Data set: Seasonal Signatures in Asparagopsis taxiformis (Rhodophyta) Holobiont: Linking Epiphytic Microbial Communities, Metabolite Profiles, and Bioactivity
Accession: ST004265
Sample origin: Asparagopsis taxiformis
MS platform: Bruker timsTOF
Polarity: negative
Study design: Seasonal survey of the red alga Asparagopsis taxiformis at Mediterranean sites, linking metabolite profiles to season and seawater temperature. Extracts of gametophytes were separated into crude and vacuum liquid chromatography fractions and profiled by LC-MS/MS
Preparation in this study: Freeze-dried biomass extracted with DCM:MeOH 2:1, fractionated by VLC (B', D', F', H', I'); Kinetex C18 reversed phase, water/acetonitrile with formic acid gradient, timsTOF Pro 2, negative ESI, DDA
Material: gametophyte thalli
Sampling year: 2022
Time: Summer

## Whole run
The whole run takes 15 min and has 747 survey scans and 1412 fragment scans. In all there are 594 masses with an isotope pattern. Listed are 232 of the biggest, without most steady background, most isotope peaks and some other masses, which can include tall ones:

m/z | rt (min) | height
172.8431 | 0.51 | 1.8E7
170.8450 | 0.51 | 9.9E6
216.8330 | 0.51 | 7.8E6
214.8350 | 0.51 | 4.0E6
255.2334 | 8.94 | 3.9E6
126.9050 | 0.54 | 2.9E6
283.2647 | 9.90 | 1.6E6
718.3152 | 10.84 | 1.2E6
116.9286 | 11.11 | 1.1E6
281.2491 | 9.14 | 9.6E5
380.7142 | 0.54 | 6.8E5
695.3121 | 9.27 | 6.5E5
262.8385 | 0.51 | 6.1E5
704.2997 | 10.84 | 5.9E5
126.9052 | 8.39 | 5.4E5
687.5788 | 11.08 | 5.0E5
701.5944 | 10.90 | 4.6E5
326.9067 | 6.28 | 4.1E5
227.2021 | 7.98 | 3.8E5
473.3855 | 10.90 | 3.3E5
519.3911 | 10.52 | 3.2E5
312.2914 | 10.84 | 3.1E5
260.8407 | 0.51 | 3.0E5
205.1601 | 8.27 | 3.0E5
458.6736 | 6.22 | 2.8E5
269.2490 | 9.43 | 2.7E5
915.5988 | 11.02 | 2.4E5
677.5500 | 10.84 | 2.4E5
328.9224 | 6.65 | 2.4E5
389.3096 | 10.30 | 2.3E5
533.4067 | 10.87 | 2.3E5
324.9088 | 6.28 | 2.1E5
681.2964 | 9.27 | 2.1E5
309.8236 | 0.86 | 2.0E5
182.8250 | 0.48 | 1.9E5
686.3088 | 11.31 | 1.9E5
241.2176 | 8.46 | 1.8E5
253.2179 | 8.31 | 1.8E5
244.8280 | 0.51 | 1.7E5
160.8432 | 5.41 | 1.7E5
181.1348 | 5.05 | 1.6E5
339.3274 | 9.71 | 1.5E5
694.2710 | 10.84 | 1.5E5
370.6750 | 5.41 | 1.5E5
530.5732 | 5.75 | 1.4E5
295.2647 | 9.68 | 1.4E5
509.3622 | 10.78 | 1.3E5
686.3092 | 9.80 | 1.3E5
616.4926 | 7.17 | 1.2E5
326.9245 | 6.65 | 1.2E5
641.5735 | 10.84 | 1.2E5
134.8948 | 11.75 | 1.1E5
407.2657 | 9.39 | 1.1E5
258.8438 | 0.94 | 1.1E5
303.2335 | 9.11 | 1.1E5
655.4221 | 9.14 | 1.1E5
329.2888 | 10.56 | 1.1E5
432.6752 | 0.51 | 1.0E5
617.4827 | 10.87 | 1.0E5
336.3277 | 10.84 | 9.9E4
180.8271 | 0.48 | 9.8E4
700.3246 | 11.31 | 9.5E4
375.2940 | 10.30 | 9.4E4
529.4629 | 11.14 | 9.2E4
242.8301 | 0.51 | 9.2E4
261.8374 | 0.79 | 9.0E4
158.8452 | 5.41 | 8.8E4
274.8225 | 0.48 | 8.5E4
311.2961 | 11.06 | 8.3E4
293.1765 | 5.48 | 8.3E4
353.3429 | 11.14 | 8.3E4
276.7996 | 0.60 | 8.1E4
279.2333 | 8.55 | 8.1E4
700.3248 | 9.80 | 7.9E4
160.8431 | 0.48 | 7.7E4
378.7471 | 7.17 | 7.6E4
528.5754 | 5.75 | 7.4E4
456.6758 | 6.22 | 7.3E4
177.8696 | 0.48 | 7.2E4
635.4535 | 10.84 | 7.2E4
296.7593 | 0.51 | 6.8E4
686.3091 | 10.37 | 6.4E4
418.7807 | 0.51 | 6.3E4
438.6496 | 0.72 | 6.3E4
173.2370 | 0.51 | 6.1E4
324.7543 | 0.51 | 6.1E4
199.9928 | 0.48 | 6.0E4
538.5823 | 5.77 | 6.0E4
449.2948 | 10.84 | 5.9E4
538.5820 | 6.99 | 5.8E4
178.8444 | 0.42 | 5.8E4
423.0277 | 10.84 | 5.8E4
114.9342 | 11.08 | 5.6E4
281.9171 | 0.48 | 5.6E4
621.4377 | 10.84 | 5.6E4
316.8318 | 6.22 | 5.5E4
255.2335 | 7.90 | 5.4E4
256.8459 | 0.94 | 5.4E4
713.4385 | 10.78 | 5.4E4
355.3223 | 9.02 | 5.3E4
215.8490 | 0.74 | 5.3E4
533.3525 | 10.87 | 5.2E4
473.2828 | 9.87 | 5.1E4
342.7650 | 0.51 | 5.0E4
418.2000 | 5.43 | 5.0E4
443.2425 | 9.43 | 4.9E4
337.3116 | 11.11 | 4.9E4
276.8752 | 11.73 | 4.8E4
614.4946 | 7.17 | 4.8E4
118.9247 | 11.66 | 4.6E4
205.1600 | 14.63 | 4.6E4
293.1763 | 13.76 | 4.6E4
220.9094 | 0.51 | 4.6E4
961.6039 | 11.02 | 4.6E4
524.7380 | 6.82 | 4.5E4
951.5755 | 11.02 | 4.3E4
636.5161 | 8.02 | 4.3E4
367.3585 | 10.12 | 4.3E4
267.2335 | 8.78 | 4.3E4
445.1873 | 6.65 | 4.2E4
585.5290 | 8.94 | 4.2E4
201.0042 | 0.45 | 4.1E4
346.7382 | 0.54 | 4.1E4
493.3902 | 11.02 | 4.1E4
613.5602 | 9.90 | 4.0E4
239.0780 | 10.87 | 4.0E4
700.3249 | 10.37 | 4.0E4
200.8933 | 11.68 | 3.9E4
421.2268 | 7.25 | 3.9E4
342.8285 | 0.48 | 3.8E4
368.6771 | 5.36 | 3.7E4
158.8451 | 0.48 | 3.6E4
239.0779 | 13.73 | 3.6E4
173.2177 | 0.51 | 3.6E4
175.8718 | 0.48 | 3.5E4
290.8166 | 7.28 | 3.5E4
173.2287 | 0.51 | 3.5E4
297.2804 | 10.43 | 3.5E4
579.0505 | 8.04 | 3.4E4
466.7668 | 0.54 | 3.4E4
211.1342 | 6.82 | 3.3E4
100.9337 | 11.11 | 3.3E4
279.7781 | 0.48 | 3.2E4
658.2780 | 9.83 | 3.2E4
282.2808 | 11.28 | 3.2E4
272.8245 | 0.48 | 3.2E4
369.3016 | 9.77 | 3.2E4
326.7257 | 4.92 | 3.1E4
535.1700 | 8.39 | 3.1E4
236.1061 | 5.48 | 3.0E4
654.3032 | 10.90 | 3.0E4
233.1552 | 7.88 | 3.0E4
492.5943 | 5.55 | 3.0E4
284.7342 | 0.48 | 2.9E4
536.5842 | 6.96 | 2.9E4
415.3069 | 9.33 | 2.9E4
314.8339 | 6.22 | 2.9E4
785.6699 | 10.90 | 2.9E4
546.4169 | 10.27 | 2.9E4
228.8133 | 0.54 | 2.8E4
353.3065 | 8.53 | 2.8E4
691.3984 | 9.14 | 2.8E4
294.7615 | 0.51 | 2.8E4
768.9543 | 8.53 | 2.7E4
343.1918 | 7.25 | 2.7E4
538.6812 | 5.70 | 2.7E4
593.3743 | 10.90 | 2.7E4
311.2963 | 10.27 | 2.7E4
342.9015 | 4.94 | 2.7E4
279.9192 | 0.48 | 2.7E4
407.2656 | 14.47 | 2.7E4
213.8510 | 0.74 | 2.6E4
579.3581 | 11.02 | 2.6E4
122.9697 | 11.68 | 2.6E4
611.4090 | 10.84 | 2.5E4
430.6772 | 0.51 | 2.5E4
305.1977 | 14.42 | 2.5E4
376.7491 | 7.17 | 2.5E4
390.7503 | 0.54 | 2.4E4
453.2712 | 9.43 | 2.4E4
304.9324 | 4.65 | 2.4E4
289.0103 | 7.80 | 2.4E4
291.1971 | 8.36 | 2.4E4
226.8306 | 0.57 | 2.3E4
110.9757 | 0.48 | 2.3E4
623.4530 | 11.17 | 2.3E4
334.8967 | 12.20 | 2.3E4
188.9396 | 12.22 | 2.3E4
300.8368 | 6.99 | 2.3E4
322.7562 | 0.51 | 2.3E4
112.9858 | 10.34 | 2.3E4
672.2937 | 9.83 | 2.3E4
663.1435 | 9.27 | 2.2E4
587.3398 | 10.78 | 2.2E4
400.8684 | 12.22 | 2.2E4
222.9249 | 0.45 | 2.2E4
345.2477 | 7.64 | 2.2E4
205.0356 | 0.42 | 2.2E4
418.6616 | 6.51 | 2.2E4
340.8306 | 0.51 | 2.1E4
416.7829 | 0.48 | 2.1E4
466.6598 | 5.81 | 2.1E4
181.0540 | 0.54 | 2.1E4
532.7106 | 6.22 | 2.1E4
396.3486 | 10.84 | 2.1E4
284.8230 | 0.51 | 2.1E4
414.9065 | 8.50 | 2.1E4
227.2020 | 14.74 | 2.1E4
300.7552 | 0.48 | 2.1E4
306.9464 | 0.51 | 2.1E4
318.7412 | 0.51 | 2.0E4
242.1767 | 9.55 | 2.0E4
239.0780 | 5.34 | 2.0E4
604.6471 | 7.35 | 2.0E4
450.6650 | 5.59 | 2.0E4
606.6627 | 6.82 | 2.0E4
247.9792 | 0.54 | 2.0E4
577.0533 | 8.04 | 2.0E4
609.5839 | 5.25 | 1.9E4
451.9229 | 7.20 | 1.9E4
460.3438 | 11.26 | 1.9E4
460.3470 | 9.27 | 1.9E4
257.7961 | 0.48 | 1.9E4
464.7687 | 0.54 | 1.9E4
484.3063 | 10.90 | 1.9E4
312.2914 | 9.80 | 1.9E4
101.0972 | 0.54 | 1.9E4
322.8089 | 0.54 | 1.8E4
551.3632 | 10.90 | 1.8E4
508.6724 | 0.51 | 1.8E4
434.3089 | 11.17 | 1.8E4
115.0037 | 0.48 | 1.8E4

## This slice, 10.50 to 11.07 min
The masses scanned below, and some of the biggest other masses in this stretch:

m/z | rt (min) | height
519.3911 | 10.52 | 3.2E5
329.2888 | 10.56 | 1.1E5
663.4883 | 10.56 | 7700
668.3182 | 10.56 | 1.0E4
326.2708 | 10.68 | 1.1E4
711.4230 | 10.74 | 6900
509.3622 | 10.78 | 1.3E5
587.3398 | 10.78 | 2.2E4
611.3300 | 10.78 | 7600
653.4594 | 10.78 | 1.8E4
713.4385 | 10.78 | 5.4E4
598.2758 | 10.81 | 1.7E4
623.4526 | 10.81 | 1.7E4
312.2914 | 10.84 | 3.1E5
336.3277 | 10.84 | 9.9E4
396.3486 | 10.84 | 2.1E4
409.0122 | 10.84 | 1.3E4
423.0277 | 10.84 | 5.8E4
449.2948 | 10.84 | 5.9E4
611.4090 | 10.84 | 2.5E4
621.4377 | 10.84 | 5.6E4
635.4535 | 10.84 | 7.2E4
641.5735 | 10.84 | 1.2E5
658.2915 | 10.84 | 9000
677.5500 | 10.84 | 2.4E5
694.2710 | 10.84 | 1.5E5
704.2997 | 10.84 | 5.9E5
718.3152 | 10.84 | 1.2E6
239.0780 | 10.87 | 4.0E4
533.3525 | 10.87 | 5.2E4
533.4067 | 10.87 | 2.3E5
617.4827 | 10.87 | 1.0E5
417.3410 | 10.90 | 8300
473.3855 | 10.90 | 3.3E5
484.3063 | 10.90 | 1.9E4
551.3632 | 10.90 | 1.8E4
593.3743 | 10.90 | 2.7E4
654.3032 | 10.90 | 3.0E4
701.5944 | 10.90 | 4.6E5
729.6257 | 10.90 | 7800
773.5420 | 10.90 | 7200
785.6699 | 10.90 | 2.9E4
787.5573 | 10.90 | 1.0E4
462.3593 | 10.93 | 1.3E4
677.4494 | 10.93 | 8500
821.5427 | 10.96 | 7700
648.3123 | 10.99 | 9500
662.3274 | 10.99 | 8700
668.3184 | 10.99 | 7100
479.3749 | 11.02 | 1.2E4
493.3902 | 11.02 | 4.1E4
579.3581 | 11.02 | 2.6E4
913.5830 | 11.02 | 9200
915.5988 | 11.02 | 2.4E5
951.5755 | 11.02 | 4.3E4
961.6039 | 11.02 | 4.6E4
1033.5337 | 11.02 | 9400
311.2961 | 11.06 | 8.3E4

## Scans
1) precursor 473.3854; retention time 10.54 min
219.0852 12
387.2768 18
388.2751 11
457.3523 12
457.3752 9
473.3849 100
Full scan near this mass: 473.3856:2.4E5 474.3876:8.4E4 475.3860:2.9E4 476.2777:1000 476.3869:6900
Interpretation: Ion formula probably C27H53O6-. This scan alone may not settle the call.

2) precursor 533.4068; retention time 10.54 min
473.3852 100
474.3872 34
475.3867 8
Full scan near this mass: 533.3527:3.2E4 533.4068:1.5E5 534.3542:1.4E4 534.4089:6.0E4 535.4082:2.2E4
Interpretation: Ion formula probably C29H57O8-. This ion alone may not settle the call. Estimated probability 0.64.
Peak assignments:
- 473.3852: C27H53O6-

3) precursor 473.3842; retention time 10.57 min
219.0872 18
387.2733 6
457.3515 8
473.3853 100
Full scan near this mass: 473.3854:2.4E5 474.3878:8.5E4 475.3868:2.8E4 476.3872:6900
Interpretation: Comes out with scan 2, and together they fit one molecule, C27H54O6, as [M+CH3COO]- there and [M-H]- here. The ion is then C27H53O6-.
Peak assignments:
- 219.0872: C9H15O6-
- 473.3853: C27H53O6- (precursor)

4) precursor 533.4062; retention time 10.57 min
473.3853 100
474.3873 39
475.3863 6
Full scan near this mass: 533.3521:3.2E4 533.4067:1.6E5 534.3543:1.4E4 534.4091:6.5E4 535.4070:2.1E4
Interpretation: Ion formula probably C29H57O8-. This ion alone may not settle the call. Estimated probability 0.66.
Peak assignments:
- 473.3853: C27H53O6-

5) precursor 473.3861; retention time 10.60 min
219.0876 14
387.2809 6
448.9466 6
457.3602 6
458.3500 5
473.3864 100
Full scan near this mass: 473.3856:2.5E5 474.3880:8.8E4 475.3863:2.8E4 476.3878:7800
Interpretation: Elutes with scan 2, and together they fit one molecule, C27H54O6, as [M+CH3COO]- there and [M-H]- here. The ion is then C27H53O6-.

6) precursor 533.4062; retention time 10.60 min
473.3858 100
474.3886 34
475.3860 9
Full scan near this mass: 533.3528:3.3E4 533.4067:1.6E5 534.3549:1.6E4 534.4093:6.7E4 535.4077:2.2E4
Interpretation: Ion formula probably C29H57O8-. This ion alone may not settle the call. Estimated probability 0.82.
Peak assignments:
- 473.3858: C27H53O6-

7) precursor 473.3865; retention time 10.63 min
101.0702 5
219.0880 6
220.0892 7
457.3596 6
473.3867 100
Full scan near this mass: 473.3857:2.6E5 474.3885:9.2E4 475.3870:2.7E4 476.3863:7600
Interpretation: Appears at about the same time as scan 2, and together they fit one molecule, C27H54O6, as [M+CH3COO]- there and [M-H]- here. The ion is then C27H53O6-.

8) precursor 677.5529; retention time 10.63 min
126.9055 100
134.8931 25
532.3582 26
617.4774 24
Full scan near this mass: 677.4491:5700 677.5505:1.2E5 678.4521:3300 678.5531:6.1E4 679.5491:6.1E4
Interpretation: Likely inorganic or metal-containing ion. This scan alone may not settle the call. Estimated probability 0.78.

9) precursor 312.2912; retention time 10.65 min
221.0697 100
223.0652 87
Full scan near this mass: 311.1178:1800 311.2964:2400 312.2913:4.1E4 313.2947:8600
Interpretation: Composition C19H38NO2-; not identified further. This scan alone may not settle the call. Some main peaks are unassigned, so the spectrum may be mixed.

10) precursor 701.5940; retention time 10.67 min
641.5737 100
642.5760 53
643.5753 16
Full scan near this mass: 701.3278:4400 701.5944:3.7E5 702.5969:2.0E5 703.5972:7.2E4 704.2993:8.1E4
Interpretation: Ion formula probably C41H81O8-. This ion alone may not settle the call. Estimated probability 0.64.
Peak assignments:
- 641.5737: C39H77O6-

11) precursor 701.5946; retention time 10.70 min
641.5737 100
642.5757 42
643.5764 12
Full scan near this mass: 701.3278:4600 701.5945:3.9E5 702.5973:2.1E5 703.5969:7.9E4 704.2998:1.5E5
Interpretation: Ion formula probably C41H81O8-. This ion alone may not settle the call. Estimated probability 0.73.
Peak assignments:
- 641.5737: C39H77O6-

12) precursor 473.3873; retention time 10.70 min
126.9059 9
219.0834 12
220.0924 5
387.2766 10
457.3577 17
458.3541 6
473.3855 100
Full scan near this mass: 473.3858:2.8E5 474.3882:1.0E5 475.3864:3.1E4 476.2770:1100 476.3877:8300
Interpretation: Appears at about the same time as scan 2, and together they fit one molecule, C27H54O6, as [M+CH3COO]- there and [M-H]- here. The ion is then C27H53O6-.

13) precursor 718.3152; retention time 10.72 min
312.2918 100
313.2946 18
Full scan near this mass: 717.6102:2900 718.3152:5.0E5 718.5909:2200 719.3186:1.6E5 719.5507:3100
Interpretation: Formula C38H44F3N7O2S ([M-H]-), rings plus double bonds: 19. No structure assigned.

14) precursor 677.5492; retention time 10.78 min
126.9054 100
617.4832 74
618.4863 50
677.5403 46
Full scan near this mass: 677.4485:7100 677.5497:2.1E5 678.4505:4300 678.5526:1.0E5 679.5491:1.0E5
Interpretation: Elutes with scan 10, and together they fit one molecule, C39H78O6, as [M+CH3COO]- there and [M+Cl]- here. The ion is then C39H78ClO6-.

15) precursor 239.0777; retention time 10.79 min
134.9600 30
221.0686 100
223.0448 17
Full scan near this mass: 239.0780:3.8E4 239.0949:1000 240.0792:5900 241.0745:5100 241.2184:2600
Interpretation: Ion formula probably C8H15O8-. This scan alone may not settle the call.

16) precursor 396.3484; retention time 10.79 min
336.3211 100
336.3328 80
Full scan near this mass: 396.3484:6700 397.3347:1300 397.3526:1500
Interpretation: Ion formula probably C24H46NO3-. Some main peaks are unassigned, so the spectrum may be mixed.

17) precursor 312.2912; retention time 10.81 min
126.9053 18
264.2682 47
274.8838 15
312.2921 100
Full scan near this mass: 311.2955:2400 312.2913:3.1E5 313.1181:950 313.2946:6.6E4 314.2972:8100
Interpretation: Ion formula probably C19H38NO2-. This scan alone may not settle the call.

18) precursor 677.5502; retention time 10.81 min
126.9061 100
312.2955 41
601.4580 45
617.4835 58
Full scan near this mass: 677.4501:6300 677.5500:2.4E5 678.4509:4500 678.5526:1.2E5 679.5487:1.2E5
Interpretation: Appears at about the same time as scan 10, and the two masses fit one molecule, C39H78O6, as [M+CH3COO]- there and [M+Cl]- here. The ion is then C39H78ClO6-.

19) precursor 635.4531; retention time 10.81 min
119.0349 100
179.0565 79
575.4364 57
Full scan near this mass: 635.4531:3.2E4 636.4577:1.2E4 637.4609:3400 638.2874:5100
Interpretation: [M+CH3COO]- of C35H60O6; a weak lead is Daucosterol, CCC(CCC(C)C1CCC2C3CC=C4CC(OC5OC(CO)C(O)C(O)C5O)CCC4(C)C3CCC12C)C(C)C or something close to it. Estimated probability 0.51. Likely class: Steroids and steroid derivatives.
Peak assignments:
- 119.0349: C4H7O4-
- 179.0565: C6H11O6-

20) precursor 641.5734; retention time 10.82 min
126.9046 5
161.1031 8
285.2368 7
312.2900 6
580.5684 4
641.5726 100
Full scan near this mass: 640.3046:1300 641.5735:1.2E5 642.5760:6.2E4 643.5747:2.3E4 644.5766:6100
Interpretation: Appears at about the same time as scan 10, and together they fit one molecule, C39H78O6, as [M+CH3COO]- there and [M-H]- here. The ion is then C39H77O6-.

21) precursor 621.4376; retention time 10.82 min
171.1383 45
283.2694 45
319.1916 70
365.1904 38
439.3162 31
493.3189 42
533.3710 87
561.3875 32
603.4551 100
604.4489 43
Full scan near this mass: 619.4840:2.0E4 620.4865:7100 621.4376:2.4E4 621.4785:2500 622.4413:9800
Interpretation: Elutes with scan 19, and the two masses fit one molecule, C35H60O6, as [M+CH3COO]- there and [M+HCOO]- here. So this ion is probably C36H61O8-.

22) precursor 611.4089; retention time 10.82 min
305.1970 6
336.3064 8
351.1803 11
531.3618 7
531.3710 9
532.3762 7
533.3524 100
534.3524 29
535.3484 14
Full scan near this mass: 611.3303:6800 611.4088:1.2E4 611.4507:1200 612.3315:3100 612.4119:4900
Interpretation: Comes out with scan 19, and together they fit one molecule, C35H60O6, as [M+CH3COO]- there and [M+Cl]- here. The ion is then C35H60ClO6-.

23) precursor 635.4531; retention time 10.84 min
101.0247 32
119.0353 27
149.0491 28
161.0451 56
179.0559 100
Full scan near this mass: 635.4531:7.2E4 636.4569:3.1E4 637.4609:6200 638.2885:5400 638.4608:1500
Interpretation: [M+CH3COO]- of C35H60O6; probably Daucosterol, CCC(CCC(C)C1CCC2C3CC=C4CC(OC5OC(CO)C(O)C(O)C5O)CCC4(C)C3CCC12C)C(C)C or a near isomer. Estimated probability 0.89.
Possible structures for C35H60O6 [M+CH3COO]- (probability):
- Daucosterol, CCC(CCC(C)C1CCC2C3CC=C4CC(OC5OC(CO)C(O)C(O)C5O)CCC4(C)C3CCC12C)C(C)C 41%
- CCC(CCC(C)C1CCC2C3CC=C4CC(OC5OC(CO)C(O)C(O)C5O)CCC4(C)C3CC(C)C12)C(C)C 5%
- CCC(CCC(C)C1CCC2C1CCC1C3(C)CCC(OC4OC(CO)C(O)C(O)C4O)CC3=CCC21C)C(C)C 4%
- not listed 50%
Peak assignments:
- 101.0247: C4H5O3-
- 119.0353: C4H7O4-
- 161.0451: C6H9O5-
- 179.0559: C6H11O6-

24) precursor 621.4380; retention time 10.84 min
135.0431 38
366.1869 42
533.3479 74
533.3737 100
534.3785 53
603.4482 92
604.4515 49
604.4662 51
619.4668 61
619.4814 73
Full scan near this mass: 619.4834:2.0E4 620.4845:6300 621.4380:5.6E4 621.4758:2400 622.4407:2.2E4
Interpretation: Elutes with scan 23, and together they fit one molecule, C35H60O6, as [M+CH3COO]- there and [M+HCOO]- here. That would make the ion C36H61O8-.

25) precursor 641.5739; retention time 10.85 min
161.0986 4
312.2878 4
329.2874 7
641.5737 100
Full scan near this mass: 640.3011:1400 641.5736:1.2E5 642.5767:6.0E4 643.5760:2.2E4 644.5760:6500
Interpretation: Appears at about the same time as scan 10, and together they fit one molecule, C39H78O6, as [M+CH3COO]- there and [M-H]- here. So this ion is probably C39H77O6-.

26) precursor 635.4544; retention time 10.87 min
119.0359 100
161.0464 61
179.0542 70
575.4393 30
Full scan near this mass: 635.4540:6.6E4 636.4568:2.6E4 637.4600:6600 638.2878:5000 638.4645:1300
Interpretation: Composition C37H63O8-; not identified further. This scan alone may not settle the call. Estimated probability 0.97.
Peak assignments:
- 119.0359: C4H7O4-
- 161.0464: C6H9O5-

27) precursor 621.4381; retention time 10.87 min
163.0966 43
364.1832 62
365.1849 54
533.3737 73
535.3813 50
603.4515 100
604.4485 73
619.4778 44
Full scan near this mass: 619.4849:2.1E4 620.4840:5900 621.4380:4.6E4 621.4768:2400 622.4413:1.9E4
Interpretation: Elutes with scan 23, and the two masses fit one molecule, C35H60O6, as [M+CH3COO]- there and [M+HCOO]- here. So this ion is probably C36H61O8-.

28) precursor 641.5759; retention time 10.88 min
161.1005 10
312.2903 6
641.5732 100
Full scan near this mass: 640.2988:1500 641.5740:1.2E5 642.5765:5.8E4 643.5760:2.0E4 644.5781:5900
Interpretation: This mass peaks at the same time as that of scan 10, and the two masses fit one molecule, C39H78O6, as [M+CH3COO]- there and [M-H]- here. So this ion is probably C39H77O6-.

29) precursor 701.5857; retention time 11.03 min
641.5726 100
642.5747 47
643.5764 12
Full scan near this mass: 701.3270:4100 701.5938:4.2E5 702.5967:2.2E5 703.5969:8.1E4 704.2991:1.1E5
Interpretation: Candidate ion formulas, none certain: C41H82O6P- 0.65.

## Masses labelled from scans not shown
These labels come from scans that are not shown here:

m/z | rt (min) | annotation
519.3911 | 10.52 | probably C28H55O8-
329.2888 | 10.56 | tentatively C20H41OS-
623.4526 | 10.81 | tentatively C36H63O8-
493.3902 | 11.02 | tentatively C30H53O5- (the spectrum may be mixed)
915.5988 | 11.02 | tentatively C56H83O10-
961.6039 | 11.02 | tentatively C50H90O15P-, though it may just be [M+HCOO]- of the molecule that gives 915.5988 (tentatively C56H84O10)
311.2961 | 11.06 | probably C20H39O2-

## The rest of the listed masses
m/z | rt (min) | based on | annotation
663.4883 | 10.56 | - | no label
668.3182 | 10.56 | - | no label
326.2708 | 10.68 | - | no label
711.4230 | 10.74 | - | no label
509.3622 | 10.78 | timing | probably [M+Cl]- of the molecule that gives 533.4067 (tentatively C27H54O6)
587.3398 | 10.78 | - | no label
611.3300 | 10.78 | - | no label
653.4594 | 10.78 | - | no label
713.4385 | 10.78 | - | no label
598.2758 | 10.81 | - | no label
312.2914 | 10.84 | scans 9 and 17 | probably C19H38NO2- (the spectrum may be mixed)
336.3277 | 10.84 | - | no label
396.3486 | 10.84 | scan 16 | tentatively C24H46NO3- (the spectrum may be mixed)
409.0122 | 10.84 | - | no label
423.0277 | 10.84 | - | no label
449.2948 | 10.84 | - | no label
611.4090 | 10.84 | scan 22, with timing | probably [M+Cl]- of the molecule that gives 635.4535 (likely Daucosterol or an isomer)
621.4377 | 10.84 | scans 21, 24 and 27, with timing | probably [M+HCOO]- of the molecule that gives 635.4535 (likely Daucosterol or an isomer)
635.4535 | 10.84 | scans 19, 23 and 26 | likely Daucosterol or an isomer, C35H60O6 [M+CH3COO]-
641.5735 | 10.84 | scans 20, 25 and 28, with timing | probably [M-H]- of the molecule that gives 701.5944 (tentatively C39H78O6)
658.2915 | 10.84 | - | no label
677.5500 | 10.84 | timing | probably [M+Cl]- of the molecule that gives 701.5944 (tentatively C39H78O6)
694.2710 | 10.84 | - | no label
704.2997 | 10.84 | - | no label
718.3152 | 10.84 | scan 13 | probably C38H44F3N7O2S [M-H]-
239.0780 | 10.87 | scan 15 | tentatively C8H15O8-
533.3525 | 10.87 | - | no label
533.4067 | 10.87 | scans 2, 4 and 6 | tentatively C29H57O8-, which with 473.3855 and 509.3622 fits [M+CH3COO]- of C27H54O6
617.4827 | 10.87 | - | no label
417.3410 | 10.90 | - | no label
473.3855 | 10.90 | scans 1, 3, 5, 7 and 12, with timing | probably [M-H]- of the molecule that gives 533.4067 (tentatively C27H54O6)
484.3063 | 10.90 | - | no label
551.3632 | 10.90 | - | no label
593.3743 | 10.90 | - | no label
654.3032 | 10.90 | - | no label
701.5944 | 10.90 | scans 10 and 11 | tentatively C41H81O8-, which with 641.5735 and 677.5500 fits [M+CH3COO]- of C39H78O6
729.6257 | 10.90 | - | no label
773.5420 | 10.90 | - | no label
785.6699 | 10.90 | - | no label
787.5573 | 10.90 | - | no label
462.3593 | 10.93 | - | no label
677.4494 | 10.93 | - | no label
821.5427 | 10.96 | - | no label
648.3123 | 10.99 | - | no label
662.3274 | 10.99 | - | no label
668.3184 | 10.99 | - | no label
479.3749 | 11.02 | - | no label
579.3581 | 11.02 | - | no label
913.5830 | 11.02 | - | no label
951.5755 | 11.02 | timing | probably [M+Cl]- of the molecule that gives 915.5988 (tentatively C56H84O10)
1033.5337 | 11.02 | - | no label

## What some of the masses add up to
- At 10.84 min, 3 masses probably come from one molecule, likely Daucosterol or an isomer (C35H60O6): 635.4535 [M+CH3COO]-, 621.4377 [M+HCOO]- and 611.4090 [M+Cl]-.
- At 10.87 min, 3 masses probably come from one molecule, C27H54O6: 533.4067 [M+CH3COO]-, 473.3855 [M-H]- and 509.3622 [M+Cl]-.
- At 10.90 min, 3 masses probably come from one molecule, C39H78O6: 701.5944 [M+CH3COO]-, 641.5735 [M-H]- and 677.5500 [M+Cl]-.
- At 11.02 min, 2 masses probably come from one molecule, C56H84O10: 915.5988 [M-H]- and 951.5755 [M+Cl]-.